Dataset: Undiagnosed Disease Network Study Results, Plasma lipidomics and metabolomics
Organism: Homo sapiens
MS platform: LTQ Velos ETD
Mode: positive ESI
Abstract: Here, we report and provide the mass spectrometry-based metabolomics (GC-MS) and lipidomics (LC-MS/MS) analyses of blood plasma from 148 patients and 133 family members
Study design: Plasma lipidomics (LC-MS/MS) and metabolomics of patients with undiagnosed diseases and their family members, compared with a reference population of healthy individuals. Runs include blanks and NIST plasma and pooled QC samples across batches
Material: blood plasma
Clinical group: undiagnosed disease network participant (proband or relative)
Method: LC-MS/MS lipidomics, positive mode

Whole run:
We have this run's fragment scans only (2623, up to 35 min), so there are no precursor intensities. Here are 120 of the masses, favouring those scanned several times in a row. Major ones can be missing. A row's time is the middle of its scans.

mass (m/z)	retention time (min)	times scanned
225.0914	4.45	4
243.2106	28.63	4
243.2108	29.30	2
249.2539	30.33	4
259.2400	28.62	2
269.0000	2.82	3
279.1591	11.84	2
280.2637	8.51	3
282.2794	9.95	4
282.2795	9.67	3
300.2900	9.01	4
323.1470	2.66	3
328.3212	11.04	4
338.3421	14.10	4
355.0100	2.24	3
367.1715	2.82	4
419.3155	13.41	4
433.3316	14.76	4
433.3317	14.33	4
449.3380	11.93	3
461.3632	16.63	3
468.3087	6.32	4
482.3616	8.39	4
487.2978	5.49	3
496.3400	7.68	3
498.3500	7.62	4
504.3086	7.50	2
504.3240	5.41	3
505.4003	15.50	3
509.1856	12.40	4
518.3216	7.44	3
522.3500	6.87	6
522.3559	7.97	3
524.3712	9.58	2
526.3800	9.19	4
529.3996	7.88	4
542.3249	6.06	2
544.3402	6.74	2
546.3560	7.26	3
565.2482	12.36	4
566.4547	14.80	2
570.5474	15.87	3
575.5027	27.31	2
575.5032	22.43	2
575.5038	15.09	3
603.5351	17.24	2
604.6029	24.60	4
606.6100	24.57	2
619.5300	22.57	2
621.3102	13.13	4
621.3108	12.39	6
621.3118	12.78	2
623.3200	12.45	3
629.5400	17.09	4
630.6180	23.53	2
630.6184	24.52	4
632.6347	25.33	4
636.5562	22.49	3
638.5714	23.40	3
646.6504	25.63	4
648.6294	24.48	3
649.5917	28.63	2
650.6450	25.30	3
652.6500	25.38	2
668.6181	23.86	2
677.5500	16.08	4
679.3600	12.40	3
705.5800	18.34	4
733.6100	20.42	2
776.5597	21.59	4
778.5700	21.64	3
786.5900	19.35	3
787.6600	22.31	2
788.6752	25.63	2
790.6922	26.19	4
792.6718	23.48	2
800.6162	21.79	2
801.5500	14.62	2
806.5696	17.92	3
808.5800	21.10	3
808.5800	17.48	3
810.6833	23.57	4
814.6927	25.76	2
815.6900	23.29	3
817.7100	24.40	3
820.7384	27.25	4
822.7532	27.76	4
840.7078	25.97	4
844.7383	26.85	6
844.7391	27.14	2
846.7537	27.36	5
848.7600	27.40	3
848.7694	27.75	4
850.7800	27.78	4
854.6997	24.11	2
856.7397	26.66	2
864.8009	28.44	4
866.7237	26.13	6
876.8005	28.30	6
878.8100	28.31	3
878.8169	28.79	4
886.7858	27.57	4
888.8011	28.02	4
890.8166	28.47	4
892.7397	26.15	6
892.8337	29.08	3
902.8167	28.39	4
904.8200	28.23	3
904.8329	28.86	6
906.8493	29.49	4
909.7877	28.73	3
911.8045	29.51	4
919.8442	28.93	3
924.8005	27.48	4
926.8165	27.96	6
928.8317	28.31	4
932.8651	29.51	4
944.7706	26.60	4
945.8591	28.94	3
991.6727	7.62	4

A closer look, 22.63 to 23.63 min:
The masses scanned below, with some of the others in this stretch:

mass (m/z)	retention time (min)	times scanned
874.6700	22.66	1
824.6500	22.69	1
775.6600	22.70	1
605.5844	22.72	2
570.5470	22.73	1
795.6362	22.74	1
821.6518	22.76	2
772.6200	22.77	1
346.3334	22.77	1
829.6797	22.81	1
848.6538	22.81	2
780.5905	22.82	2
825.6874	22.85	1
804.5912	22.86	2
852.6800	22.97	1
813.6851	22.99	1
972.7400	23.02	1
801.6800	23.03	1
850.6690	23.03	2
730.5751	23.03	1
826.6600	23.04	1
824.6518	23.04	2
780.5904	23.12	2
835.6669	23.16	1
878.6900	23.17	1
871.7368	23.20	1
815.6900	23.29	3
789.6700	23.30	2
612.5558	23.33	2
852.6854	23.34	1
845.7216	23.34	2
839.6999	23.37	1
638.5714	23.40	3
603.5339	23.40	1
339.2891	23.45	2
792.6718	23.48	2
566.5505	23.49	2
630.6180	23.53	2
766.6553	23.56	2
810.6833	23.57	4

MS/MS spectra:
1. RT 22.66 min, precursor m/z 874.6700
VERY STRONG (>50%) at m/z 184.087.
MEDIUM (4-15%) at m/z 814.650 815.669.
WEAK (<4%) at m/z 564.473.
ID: Composition C52H93NO7P+; not identified further. Class: Glycerophospholipids. This scan alone may not settle the call.
Fragment ions: 814.650 C50H89NO5P+ loss of C2H4O2 | 815.669 C51H92O5P+ loss of CHNO2

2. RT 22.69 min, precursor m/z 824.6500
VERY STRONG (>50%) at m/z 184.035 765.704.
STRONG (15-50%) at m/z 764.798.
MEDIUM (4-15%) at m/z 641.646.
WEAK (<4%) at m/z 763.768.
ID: Tentative composition C48H91NO7P+. This scan alone may not settle the call. Some main peaks are unassigned, so the spectrum may be mixed.

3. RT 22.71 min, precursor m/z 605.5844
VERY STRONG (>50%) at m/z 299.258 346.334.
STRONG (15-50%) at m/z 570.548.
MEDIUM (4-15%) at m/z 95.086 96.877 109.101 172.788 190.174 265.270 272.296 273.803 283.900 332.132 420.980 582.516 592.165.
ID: Likely inorganic or metal-containing ion. This scan alone may not settle the call.

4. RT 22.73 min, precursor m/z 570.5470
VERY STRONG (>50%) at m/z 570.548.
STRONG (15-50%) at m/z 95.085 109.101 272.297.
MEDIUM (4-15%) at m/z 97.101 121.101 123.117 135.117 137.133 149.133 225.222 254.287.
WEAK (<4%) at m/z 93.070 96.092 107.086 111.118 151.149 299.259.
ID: Low-mass fragments fit 151.149 C11H19+, 149.133 C11H17+, 137.133 C10H17+, 135.117 C10H15+, 123.117 C9H15+, 121.101 C9H13+, 111.118 C8H15+, 109.101 C8H13+, 107.086 C8H11+, 97.101 C7H13+, 95.085 C7H11+, 93.070 C7H9+. No formula scored well. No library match.

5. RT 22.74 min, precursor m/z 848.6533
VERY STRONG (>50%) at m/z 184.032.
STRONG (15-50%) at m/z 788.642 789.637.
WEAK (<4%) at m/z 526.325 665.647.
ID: Tentative composition C50H91NO7P+. This scan alone may not settle the call.

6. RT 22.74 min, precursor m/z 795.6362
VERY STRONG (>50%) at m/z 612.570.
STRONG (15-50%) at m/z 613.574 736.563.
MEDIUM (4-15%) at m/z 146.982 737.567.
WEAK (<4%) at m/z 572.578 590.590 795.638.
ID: C44H89N2NaO6P+; most likely C44H89N2O6P as [M+Na]+. No structure assigned. Class: Sphingolipids.
Fragment ions: 146.982 C2H5NaO4P+ | 736.563 C41H80NNaO6P+ loss of C3H9N | 795.638 precursor

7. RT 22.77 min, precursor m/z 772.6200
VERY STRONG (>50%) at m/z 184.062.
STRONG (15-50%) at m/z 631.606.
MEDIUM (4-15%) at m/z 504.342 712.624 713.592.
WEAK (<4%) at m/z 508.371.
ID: Tentative composition C44H87NO7P+. This scan alone may not settle the call.

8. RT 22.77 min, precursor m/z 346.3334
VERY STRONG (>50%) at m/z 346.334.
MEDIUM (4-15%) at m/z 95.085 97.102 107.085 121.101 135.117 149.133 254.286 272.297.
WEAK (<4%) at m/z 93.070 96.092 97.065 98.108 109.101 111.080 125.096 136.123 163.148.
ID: Low-mass fragments fit 135.117 C10H15+, 125.096 C8H13O+, 121.101 C9H13+, 109.101 C8H13+, 107.085 C8H11+, 97.102 C7H13+, 95.085 C7H11+, 93.070 C7H9+. No formula scored well. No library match.

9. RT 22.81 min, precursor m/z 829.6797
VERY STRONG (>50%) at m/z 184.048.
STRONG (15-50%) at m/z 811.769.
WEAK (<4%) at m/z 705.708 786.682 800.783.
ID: Tentative composition C47H94N2O7P+. This scan alone may not settle the call.
Fragment ions: 184.048 C7H8N2O4+•

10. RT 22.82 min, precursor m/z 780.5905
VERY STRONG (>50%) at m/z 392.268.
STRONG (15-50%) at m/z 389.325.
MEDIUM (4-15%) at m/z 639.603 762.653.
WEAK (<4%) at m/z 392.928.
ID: Tentative composition C45H83NO7P+. Class: Glycerophospholipids. This scan alone may not settle the call.

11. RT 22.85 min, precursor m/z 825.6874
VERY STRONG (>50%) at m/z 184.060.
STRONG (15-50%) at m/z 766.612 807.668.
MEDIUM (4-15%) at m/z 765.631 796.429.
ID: Tentative composition C48H94N2O6P+. This scan alone may not settle the call.

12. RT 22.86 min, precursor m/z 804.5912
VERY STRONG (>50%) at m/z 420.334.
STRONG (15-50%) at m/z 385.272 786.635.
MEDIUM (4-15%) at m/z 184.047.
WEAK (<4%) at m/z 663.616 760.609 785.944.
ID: Composition C47H83NO7P+; not identified further. This scan alone may not settle the call.

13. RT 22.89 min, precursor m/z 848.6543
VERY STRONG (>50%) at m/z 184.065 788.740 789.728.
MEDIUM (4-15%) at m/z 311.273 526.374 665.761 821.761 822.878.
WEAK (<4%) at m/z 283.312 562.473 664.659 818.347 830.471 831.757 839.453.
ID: Tentative composition C50H91NO7P+. This scan alone may not settle the call.

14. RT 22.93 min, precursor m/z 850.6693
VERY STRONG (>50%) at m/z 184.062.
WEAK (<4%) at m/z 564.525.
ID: Tentatively the lipid PC 42:3 (C50H94NO8P, [M+H-H2O]+). This scan alone may not settle the call.
Fragment ions: 184.062 C8H10NO4+

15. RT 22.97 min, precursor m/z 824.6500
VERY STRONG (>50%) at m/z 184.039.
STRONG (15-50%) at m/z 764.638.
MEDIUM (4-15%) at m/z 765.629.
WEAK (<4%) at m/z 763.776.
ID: C48H91NO7P+; most likely C48H90NO7P as [M+H]+. No structure assigned. Class: Glycerophospholipids. This scan alone may not settle the call.
Fragment ions: 184.039 C11H6NO2+

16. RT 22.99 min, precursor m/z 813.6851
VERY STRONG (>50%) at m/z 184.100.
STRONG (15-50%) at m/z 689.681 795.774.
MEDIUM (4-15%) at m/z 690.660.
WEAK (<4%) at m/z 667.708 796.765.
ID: Probably SM 42:2;O2, C47H93N2O6P, as [M+H]+. This scan alone may not settle the call.
Fragment ions: 184.100 C12H12N2+•

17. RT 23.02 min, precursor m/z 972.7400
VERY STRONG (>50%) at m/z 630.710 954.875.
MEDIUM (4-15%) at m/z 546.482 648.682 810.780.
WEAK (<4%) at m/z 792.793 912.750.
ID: Tentative composition C54H102NO13+. This scan alone may not settle the call. Some main peaks are unassigned, so the spectrum may be mixed.

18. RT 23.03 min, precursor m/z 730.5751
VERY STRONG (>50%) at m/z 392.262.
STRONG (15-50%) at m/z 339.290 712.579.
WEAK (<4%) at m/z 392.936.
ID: Tentative composition C41H81NO7P+. Class: Glycerophospholipids.
Fragment ions: 339.290 C21H39O3+

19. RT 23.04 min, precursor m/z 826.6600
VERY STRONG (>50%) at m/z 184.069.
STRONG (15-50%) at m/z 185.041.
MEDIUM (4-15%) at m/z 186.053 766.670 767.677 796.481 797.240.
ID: Tentative composition C48H91NO7P+. The selected precursor is its M+2 isotope peak.

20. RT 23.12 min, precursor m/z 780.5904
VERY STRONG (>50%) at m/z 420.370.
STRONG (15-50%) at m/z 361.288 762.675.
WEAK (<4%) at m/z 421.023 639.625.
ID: Tentative composition C45H83NO7P+.

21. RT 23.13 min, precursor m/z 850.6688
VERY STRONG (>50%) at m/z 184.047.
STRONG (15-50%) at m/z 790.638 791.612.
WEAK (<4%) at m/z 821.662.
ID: Composition C50H93NO7P+; not identified further. This scan alone may not settle the call. Some main peaks are unassigned, so the spectrum may be mixed.

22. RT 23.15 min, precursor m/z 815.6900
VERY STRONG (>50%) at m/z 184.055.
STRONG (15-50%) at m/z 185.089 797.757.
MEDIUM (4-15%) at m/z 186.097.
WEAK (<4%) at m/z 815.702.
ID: Tentative composition C47H94N2O6P+. The selected precursor is its M+2 isotope peak.

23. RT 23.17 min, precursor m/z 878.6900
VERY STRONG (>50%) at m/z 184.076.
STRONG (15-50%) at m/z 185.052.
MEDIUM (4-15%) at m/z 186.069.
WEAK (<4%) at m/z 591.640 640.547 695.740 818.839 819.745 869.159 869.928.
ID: Tentatively the lipid PC O-44:6 (C52H94NO7P, [M+H]+). The selected precursor is its M+2 isotope peak.

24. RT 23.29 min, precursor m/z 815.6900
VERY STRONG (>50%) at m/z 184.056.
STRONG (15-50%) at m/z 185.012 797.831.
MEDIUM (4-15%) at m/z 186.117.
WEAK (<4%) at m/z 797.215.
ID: Tentative composition C47H94N2O6P+. The selected precursor is its M+2 isotope peak.

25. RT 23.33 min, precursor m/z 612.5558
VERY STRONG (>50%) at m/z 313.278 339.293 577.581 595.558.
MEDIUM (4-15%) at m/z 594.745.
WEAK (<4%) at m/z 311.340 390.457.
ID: Composition C37H74NO5+; not identified further.

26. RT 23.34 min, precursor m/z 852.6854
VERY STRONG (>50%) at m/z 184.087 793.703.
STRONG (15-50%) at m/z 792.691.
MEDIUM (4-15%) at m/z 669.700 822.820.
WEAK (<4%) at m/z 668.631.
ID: Tentative composition C50H95NO7P+. This scan alone may not settle the call.

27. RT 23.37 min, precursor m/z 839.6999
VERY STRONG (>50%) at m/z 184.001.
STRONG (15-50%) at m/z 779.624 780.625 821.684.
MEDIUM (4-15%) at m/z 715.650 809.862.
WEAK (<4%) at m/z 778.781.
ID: Probably SM 44:3;O2, C49H95N2O6P, as [M+H]+. This scan alone may not settle the call.
Fragment ions: 184.001 C3H7NO6P+ | 780.625 C46H87NO6P+ loss of C3H9N

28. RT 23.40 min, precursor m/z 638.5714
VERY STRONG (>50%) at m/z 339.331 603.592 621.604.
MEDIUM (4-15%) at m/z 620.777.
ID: Composition C39H76NO5+; not identified further. This scan alone may not settle the call. Some main peaks are unassigned, so the spectrum may be mixed.

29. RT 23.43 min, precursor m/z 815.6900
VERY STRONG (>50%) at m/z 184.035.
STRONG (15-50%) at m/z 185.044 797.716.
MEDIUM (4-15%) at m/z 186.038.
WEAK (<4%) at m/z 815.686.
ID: Tentative composition C47H94N2O6P+. The selected precursor is its M+2 isotope peak.

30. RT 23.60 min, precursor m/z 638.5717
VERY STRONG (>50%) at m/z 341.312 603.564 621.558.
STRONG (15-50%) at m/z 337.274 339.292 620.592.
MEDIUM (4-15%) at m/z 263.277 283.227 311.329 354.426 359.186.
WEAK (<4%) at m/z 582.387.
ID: Tentative composition C39H76NO5+.

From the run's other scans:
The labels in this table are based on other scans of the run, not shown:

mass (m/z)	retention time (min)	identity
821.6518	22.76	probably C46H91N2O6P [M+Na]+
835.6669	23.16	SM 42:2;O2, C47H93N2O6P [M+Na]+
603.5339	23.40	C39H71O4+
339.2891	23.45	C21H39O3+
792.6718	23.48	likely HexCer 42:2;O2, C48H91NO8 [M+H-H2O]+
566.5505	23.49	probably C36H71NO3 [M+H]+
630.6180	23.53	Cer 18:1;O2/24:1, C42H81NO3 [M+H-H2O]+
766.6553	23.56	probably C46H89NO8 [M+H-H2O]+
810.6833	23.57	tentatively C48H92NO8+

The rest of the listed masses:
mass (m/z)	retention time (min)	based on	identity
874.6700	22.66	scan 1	probably C52H93NO7P+
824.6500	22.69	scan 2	tentatively C48H91NO7P+ (the spectrum may be mixed)
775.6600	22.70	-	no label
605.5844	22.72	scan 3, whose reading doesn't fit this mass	no label
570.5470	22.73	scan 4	no label
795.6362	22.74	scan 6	probably C44H89N2O6P [M+Na]+
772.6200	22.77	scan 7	tentatively C44H87NO7P+
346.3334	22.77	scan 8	no label
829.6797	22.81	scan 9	tentatively C47H94N2O7P+
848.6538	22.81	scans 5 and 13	tentatively C50H91NO7P+
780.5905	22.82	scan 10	tentatively C45H83NO7P+
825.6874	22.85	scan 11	tentatively C48H94N2O6P+
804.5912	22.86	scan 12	probably C47H83NO7P+
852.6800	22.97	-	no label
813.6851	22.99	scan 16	likely SM 42:2;O2, C47H93N2O6P [M+H]+
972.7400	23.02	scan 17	tentatively C54H102NO13+ (the spectrum may be mixed)
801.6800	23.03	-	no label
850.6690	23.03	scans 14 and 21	tentatively PC 42:3, C50H94NO8P [M+H-H2O]+
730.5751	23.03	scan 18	tentatively C41H81NO7P+
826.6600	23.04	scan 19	perhaps an isotope peak of C48H91NO7P+
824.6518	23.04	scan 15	probably C48H90NO7P [M+H]+
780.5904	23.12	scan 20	tentatively C45H83NO7P+
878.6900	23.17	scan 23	perhaps an isotope peak of C52H95NO7P+
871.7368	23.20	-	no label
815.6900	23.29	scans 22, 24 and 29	perhaps an isotope peak of C47H94N2O6P+
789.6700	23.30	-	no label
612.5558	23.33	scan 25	probably C37H74NO5+
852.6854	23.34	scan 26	tentatively C50H95NO7P+
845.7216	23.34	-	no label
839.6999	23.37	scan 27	likely SM 44:3;O2, C49H95N2O6P [M+H]+
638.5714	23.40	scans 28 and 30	probably C39H76NO5+ (the spectrum may be mixed)